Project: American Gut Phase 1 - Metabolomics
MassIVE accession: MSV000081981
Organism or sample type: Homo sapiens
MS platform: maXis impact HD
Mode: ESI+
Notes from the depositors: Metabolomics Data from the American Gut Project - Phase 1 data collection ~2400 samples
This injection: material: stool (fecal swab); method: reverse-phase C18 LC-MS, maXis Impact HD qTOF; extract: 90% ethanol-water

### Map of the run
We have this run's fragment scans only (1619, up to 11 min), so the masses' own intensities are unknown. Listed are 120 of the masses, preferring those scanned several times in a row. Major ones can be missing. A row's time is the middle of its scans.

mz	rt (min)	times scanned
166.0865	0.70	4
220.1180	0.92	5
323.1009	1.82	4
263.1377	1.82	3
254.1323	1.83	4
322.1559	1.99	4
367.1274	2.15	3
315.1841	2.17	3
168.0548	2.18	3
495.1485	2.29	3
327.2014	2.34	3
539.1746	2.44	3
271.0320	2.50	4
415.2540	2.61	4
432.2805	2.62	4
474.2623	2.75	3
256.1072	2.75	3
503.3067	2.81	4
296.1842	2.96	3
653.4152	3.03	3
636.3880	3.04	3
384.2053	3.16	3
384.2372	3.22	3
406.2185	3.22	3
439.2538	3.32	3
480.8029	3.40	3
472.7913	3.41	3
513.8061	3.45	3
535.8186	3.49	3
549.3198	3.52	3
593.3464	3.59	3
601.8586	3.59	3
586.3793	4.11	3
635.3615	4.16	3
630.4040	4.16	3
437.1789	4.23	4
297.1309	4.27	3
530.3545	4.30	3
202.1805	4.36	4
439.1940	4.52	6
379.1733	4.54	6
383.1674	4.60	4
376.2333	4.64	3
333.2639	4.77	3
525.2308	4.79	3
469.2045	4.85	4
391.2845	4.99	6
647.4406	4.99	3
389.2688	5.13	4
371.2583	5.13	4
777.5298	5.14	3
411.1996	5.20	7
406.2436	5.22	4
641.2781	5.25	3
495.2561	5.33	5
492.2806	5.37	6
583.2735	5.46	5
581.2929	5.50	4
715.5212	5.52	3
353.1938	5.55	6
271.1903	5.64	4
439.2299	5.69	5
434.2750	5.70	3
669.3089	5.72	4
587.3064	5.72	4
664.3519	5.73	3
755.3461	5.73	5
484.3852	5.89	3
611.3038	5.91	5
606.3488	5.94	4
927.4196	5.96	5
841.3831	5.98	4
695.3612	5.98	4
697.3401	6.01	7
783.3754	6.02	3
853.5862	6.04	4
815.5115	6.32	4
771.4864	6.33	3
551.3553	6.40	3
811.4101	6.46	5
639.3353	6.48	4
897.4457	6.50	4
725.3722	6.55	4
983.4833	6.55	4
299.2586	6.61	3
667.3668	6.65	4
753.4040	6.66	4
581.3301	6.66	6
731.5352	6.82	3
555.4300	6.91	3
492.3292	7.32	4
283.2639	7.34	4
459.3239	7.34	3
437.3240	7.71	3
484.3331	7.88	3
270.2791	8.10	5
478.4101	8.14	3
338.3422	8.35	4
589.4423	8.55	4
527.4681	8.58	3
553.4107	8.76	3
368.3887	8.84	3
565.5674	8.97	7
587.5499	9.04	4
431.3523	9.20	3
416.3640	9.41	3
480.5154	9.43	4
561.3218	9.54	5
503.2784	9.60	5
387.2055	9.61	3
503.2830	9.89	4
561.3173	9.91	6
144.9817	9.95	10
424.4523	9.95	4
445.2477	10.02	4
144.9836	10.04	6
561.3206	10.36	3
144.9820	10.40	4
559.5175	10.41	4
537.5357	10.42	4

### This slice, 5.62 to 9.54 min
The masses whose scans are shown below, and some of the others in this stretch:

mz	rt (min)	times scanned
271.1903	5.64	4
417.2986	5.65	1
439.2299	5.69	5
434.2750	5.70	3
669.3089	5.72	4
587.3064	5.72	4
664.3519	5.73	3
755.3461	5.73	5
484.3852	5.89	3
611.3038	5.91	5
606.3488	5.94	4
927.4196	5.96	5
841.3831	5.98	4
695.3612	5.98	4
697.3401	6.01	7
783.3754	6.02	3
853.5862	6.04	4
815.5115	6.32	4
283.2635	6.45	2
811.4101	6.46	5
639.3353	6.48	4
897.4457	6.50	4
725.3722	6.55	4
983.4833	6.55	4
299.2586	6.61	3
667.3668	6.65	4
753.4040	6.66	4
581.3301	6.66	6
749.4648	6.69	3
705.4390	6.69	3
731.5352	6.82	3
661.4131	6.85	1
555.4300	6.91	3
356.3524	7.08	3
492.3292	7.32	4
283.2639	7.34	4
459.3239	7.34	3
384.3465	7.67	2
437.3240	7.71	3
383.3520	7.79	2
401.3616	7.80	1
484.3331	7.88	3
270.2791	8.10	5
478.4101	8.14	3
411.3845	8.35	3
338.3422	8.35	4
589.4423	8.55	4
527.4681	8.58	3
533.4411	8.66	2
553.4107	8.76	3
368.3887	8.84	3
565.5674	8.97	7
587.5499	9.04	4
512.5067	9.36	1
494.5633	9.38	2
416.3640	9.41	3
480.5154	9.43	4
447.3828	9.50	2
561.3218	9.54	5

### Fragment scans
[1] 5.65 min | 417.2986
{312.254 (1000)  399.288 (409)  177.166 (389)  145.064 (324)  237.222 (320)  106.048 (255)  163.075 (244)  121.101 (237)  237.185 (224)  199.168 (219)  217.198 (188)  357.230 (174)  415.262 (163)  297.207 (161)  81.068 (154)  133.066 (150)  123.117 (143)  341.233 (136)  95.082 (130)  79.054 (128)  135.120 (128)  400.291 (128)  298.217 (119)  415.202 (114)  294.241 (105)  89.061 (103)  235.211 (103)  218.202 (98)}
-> Ion C21H41N2O6+, likely [M+H]+ of C21H40N2O6; structure open.
Assigned peaks: 79.054: C6H7+; 121.101: C9H13+; 123.117: C9H15+; 145.064: C10H9O+; 163.075: C10H11O2+; 199.168: C12H23O2+; 237.185: C15H25O2+; 237.222: C16H29O+; 294.241: C18H32NO2+; 297.207: C20H27NO+•; 298.217: C20H28NO+; 312.254: C18H34NO3+; 341.233: C19H33O5+ (C2H8N2O lost)
Possible structures for C21H40N2O6 [M+H]+ (probability): CCCCCCCCCCCCCC(O)CC(=O)NCC(=O)NC(CO)C(=O)O (in silico) 0.11; CC(C)CCCCCCCCCCC(O)CC(=O)NCC(=O)NC(CO)C(=O)O (in silico) 0.05; not listed 0.84

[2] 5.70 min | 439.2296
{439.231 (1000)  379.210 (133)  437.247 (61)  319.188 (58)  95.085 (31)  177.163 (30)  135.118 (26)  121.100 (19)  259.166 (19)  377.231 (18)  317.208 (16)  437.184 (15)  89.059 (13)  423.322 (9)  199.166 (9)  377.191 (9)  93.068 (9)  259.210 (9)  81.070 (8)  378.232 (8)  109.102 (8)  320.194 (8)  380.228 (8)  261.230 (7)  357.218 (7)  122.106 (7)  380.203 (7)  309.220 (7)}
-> Ion C21H36NaO8+, likely [M+Na]+ of C21H36O8; structure open.
Assigned peaks: 81.070: C6H9+; 89.059: C4H9O2+; 95.085: C7H11+; 109.102: C8H13+; 135.118: C10H15+; 177.163: C13H21+; 259.166: C15H24NaO2+; 317.208: C18H30NaO3+; 319.188: C17H28NaO4+; 377.191: C19H30NaO6+ (C2H6O2 lost); 377.231: C20H34NaO5+ (CH2O3 lost); 439.231: precursor

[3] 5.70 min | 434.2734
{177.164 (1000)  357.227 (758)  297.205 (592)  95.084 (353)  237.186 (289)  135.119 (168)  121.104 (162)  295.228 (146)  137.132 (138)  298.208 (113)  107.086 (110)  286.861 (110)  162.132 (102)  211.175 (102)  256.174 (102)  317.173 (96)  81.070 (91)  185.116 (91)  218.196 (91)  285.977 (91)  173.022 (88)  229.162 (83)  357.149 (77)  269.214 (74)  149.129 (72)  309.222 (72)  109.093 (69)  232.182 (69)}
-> Elutes with scan 2, and the two masses fit one molecule, C21H36O8, as [M+Na]+ there and [M+NH4]+ here. So this ion is probably C21H40NO8+.
Assigned peaks: 81.070: C6H9+; 95.084: C7H11+; 137.132: C10H17+; 177.164: C13H21+; 185.116: C10H17O3+; 237.186: C15H25O2+; 297.205: C17H29O4+; 317.173: C19H25O4+; 357.227: C19H33O6+ (C2H7NO2 lost)
Possible structures for C21H36O8 [M+NH4]+ (probability): [7-acetyloxy-4,4-bis(3-acetyloxypropyl)heptyl] acetate, CC(=O)OCCCC(CCCOC(C)=O)(CCCOC(C)=O)CCCOC(C)=O 0.07; [(2S,3S,4R)-2,3,4-triacetyloxytridecyl] acetate, CCCCCCCCCC(OC(C)=O)C(OC(C)=O)C(COC(C)=O)OC(C)=O 0.05; not listed 0.88

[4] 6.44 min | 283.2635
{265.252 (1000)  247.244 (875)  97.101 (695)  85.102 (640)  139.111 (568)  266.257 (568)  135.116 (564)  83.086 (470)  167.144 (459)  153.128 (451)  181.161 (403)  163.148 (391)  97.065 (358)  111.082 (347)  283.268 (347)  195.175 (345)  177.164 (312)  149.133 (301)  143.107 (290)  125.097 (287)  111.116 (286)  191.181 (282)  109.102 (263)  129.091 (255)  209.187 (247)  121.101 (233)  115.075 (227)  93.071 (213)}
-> Ion formula C18H35O2+; adduct and structure open.
Assigned peaks: 83.086: C6H11+; 97.065: C6H9O+; 97.101: C7H13+; 109.102: C8H13+; 111.116: C8H15+; 115.075: C6H11O2+; 121.101: C9H13+; 125.097: C8H13O+; 129.091: C7H13O2+; 135.116: C10H15+; 139.111: C9H15O+; 143.107: C8H15O2+; 149.133: C11H17+; 167.144: C11H19O+; 195.175: C13H23O+ (C5H12O lost); 265.252: C18H33O+ (H2O lost)

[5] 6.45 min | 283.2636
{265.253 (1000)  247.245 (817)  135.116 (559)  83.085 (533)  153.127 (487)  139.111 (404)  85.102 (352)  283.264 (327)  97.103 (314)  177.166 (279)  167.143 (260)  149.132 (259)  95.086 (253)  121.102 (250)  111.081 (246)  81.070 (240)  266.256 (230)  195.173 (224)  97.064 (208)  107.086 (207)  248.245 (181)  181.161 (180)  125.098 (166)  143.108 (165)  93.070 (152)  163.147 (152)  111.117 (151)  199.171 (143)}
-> Ion formula C18H35O2+; adduct and structure open.
Assigned peaks: 81.070: C6H9+; 83.085: C6H11+; 85.102: C6H13+; 93.070: C7H9+; 97.064: C6H9O+; 107.086: C8H11+; 111.081: C7H11O+; 111.117: C8H15+; 121.102: C9H13+; 135.116: C10H15+; 139.111: C9H15O+; 149.132: C11H17+; 153.127: C10H17O+; 167.143: C11H19O+; 265.253: C18H33O+ (H2O lost); 283.264: precursor

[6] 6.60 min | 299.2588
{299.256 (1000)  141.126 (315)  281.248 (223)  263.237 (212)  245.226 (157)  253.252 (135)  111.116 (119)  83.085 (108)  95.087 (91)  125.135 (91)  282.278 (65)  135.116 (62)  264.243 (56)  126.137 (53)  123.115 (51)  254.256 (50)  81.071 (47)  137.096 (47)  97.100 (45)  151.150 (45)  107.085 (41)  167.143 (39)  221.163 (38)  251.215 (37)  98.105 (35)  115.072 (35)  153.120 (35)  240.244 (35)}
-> Ion formula C18H35O3+; adduct and structure open.
Assigned peaks: 81.071: C6H9+; 83.085: C6H11+; 97.100: C7H13+; 107.085: C8H11+; 111.116: C8H15+; 135.116: C10H15+; 137.096: C9H13O+; 141.126: C9H17O+; 167.143: C11H19O+; 245.226: C18H29+ (3 H2O lost); 253.252: C17H33O+ (CH2O2 lost); 263.237: C18H31O+ (2 H2O lost); 281.248: C18H33O2+ (H2O lost); 299.256: precursor

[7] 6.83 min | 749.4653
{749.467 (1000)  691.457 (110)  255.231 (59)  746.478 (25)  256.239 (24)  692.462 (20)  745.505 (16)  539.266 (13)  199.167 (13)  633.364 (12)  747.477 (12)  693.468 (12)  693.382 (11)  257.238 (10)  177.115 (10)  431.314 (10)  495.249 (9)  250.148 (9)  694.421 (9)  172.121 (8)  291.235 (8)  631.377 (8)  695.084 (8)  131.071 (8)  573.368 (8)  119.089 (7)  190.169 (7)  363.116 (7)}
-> Formula C44H57FN8O2 ([M+H]+), rings plus double bonds: 20. No structure assigned.
Assigned peaks: 255.231: C16H31O2+; 495.249: C29H31N6O2+; 539.266: C30H32FN8O+; 633.364: C37H45N8O2+; 691.457: C42H56FN8+ (C2H2O2 lost); 693.468: C43H58FN6O+ (CN2O lost); 694.421: C41H53FN7O2+ (C3H5N lost); 749.467: precursor

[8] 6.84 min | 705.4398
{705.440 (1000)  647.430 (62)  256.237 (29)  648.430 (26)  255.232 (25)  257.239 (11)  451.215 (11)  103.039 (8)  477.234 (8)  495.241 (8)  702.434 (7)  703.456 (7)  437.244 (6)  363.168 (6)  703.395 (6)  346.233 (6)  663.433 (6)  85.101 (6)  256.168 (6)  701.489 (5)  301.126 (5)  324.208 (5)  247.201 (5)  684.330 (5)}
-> Ion C34H66NaO13+, likely [M+Na]+ of C34H66O13; structure open.
Assigned peaks: 85.101: C6H13+; 103.039: C4H7O3+; 247.201: C15H28NaO+; 255.232: C16H31O2+; 647.430: C32H64NaO11+ (C2H2O2 lost); 663.433: C34H63O12+; 705.440: precursor
Possible structures for C34H66O13 [M+Na]+ (probability): CCCCCCCCCCCCCC(=O)OCCOCCOCCOCCOCCOCCOCCOCCOCCOCC(=O)O (in silico) 0.22; not listed 0.78

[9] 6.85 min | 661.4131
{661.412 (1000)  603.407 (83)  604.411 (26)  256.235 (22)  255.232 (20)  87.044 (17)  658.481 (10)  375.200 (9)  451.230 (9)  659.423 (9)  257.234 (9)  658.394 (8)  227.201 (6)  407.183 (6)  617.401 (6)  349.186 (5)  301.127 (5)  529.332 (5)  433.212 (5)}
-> Ion C32H62NaO12+, likely [M+Na]+ of C32H62O12; structure open.
Assigned peaks: 87.044: C4H7O2+; 227.201: C14H27O2+; 255.232: C16H31O2+; 349.186: C16H29O8+; 529.332: C26H50NaO9+; 661.412: precursor
Possible structures for C32H62O12 [M+Na]+ (probability): CCCCCCCCCCCCCC(=O)OCCOCCOCCOCCOCCOCCOCCOCCOCC(=O)O (in silico) 0.23; not listed 0.77

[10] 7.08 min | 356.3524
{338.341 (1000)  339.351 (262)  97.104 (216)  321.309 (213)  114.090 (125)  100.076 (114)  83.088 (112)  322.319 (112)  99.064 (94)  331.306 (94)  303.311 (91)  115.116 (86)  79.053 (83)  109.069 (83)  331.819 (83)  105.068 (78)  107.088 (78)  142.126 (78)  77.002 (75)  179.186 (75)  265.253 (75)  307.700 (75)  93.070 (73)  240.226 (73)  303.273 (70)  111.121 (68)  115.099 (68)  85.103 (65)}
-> Ion formula C22H46NO2+; adduct and structure open.
Assigned peaks: 79.053: C6H7+; 93.070: C7H9+; 100.076: C5H10NO+; 338.341: C22H44NO+ (H2O lost)

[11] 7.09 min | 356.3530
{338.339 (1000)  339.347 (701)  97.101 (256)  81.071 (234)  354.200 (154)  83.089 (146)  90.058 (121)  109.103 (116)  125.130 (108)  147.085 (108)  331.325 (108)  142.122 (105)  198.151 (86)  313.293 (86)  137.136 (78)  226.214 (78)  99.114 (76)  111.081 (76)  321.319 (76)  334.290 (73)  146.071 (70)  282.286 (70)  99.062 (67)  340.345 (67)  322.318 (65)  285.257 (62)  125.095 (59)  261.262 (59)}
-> Ion formula C22H46NO2+; adduct and structure open.
Assigned peaks: 81.071: C6H9+; 97.101: C7H13+; 111.081: C7H11O+; 125.095: C8H13O+; 142.122: C8H16NO+; 338.339: C22H44NO+ (H2O lost)

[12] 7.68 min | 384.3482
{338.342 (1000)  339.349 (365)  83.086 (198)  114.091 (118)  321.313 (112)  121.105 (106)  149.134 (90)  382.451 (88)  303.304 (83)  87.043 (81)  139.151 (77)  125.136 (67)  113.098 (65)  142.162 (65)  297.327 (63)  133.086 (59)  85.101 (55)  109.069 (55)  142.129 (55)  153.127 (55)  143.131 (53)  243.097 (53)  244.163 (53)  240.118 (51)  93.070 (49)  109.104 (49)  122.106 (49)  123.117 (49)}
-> Ion formula C23H46NO3+; adduct and structure open.
Assigned peaks: 85.101: C6H13+; 93.070: C7H9+; 114.091: C6H12NO+; 123.117: C9H15+; 153.127: C10H17O+; 303.304: C22H39+; 321.313: C22H41O+ (CH5NO2 lost); 338.342: C22H44NO+ (CH2O2 lost)

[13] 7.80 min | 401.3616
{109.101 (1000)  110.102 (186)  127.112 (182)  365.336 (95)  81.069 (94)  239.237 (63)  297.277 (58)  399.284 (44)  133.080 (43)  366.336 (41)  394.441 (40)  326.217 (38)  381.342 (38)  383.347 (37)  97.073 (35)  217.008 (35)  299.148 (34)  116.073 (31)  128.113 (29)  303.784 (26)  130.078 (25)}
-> Ion formula C24H49O4+; adduct and structure open. Another ion of the same compound would help confirm this.
Assigned peaks: 109.101: C8H13+; 127.112: C8H15O+; 239.237: C16H31O+; 297.277: C19H37O2+

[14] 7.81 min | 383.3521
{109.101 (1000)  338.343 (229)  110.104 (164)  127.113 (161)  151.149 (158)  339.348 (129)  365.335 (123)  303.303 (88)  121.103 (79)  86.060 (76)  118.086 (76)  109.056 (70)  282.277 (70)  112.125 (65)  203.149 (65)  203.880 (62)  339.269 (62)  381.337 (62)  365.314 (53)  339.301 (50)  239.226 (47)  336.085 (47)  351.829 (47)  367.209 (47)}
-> Ion formula C24H47O3+; adduct and structure open.
Assigned peaks: 109.101: C8H13+; 303.303: C22H39+

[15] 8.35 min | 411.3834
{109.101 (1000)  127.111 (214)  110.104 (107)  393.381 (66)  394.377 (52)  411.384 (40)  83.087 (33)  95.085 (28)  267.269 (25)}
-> Ion formula C26H51O3+; adduct and structure open. Likely class: Fatty Acyls.
Assigned peaks: 109.101: C8H13+; 127.111: C8H15O+; 411.384: precursor

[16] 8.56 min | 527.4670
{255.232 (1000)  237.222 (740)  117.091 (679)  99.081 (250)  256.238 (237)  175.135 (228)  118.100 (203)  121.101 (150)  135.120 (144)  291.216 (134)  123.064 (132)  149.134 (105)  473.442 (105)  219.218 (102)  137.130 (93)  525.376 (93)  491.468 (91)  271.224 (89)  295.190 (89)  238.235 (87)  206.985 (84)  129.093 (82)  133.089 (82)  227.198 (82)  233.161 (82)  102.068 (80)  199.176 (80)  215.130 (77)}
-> Ion formula C32H63O5+; adduct and structure open.
Assigned peaks: 99.081: C6H11O+; 117.091: C6H13O2+; 121.101: C9H13+; 123.064: C4H11O4+; 237.222: C16H29O+; 255.232: C16H31O2+; 291.216: C15H31O5+

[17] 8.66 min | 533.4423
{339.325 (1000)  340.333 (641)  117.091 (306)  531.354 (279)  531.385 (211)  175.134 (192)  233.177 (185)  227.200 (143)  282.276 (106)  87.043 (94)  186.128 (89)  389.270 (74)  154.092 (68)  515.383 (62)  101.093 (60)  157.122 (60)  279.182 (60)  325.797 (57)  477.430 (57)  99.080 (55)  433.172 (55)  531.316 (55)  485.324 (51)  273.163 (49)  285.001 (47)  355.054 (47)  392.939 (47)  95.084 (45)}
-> Ion C30H61O7+, likely [M+H]+ of C30H60O7; structure open.
Assigned peaks: 87.043: C4H7O2+; 99.080: C6H11O+; 117.091: C6H13O2+; 157.122: C9H17O2+; 227.200: C14H27O2+; 339.325: C22H43O2+
Possible structures for C30H60O7 [M+H]+ (probability): CCCCCCCCCCCCCCCCCCCC(=O)OCCOCCOCCOCCOCCO (in silico) 0.15; not listed 0.85

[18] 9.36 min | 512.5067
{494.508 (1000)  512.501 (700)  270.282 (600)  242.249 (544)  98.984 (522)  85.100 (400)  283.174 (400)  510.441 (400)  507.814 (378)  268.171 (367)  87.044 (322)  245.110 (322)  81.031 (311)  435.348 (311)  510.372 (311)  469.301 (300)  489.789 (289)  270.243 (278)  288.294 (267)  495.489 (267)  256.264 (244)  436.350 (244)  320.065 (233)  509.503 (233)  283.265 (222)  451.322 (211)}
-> Ion formula probably C32H66NO3+. This scan alone may not settle the call. Some main peaks are unassigned, so the spectrum may be mixed.

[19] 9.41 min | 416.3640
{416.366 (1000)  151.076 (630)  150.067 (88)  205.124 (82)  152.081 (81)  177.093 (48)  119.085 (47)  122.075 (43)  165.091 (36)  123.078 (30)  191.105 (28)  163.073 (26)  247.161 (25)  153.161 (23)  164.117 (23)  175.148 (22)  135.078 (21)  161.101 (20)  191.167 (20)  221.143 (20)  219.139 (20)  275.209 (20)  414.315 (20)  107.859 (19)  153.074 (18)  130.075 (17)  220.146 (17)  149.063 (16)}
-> Low-mass fragments fit 165.091 C10H13O2+, 119.085 C9H11+. No confident formula. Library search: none.

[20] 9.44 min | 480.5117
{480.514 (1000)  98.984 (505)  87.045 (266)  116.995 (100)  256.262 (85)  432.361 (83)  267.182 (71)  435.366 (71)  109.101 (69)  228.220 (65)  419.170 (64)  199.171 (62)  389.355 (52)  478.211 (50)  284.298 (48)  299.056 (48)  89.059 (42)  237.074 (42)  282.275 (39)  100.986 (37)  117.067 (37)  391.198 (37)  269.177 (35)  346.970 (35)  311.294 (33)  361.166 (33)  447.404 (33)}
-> Ion formula probably C32H66NO+. This scan alone may not settle the call.

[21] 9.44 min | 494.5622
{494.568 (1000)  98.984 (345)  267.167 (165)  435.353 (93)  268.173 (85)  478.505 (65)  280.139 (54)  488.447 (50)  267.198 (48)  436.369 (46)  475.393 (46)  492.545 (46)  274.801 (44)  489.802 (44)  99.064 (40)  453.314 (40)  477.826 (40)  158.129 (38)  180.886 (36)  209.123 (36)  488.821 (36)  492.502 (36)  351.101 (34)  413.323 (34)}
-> Ion formula probably C34H72N+. This scan alone may not settle the call.

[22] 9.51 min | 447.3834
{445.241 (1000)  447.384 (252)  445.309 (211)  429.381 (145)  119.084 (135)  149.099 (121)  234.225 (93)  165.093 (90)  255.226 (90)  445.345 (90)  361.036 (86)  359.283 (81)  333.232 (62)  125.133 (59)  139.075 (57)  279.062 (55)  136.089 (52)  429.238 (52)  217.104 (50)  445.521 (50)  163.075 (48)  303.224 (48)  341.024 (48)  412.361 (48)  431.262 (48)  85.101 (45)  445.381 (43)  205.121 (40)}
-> Ion formula probably C29H51O3+. Some main peaks are unassigned, so the spectrum may be mixed.

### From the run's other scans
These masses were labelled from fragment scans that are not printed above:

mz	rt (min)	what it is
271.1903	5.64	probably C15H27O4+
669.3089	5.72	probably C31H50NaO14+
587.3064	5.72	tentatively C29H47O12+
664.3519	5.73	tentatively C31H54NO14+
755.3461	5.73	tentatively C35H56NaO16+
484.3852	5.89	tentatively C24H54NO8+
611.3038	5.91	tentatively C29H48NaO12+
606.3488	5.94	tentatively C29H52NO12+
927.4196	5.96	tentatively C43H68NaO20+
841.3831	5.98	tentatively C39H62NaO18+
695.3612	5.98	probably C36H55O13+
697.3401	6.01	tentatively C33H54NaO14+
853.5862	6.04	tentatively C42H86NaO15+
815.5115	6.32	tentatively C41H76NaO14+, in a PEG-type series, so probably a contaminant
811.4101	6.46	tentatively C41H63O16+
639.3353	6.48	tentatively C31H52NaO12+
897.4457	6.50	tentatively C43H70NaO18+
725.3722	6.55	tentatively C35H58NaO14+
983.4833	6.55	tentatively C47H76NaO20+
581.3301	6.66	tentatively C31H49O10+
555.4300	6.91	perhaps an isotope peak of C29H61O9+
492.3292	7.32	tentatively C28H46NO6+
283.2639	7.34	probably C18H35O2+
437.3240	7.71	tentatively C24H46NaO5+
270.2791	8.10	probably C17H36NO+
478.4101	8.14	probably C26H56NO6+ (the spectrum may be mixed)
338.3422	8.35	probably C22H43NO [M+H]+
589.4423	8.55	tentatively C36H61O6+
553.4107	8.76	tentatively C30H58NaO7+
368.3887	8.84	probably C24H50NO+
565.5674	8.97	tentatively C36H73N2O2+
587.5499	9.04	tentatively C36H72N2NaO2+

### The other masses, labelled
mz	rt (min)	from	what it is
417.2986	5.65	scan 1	probably C21H40N2O6 [M+H]+
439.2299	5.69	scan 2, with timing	probably [M+Na]+ of the molecule that gives 434.2750 (C21H36O8)
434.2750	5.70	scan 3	probably C21H36O8 [M+NH4]+
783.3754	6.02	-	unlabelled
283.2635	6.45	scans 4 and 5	C18H35O2+
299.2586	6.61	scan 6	C18H35O3+
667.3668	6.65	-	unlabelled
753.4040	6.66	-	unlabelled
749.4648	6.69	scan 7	probably C44H57FN8O2 [M+H]+
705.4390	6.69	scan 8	probably C34H66O13 [M+Na]+, in a PEG-type series, so probably a contaminant
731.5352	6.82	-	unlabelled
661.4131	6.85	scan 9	probably C32H62O12 [M+Na]+, in a PEG-type series, so probably a contaminant
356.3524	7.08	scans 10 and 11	C22H46NO2+
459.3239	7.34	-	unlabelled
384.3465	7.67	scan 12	C23H46NO3+
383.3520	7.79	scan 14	C24H47O3+
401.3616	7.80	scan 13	probably C24H49O4+
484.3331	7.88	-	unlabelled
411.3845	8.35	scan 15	C26H51O3+
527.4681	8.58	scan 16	C32H63O5+
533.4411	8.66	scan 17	probably C30H60O7 [M+H]+
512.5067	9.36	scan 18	tentatively C32H66NO3+ (the spectrum may be mixed)
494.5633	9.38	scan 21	tentatively C34H72N+
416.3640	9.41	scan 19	unlabelled
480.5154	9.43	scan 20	tentatively C32H66NO+
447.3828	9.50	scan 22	tentatively C29H51O3+ (the spectrum may be mixed)
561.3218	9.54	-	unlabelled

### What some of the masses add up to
- At 5.70 min, 2 masses probably come from one molecule, C21H36O8: 434.2750 [M+NH4]+ and 439.2299 [M+Na]+.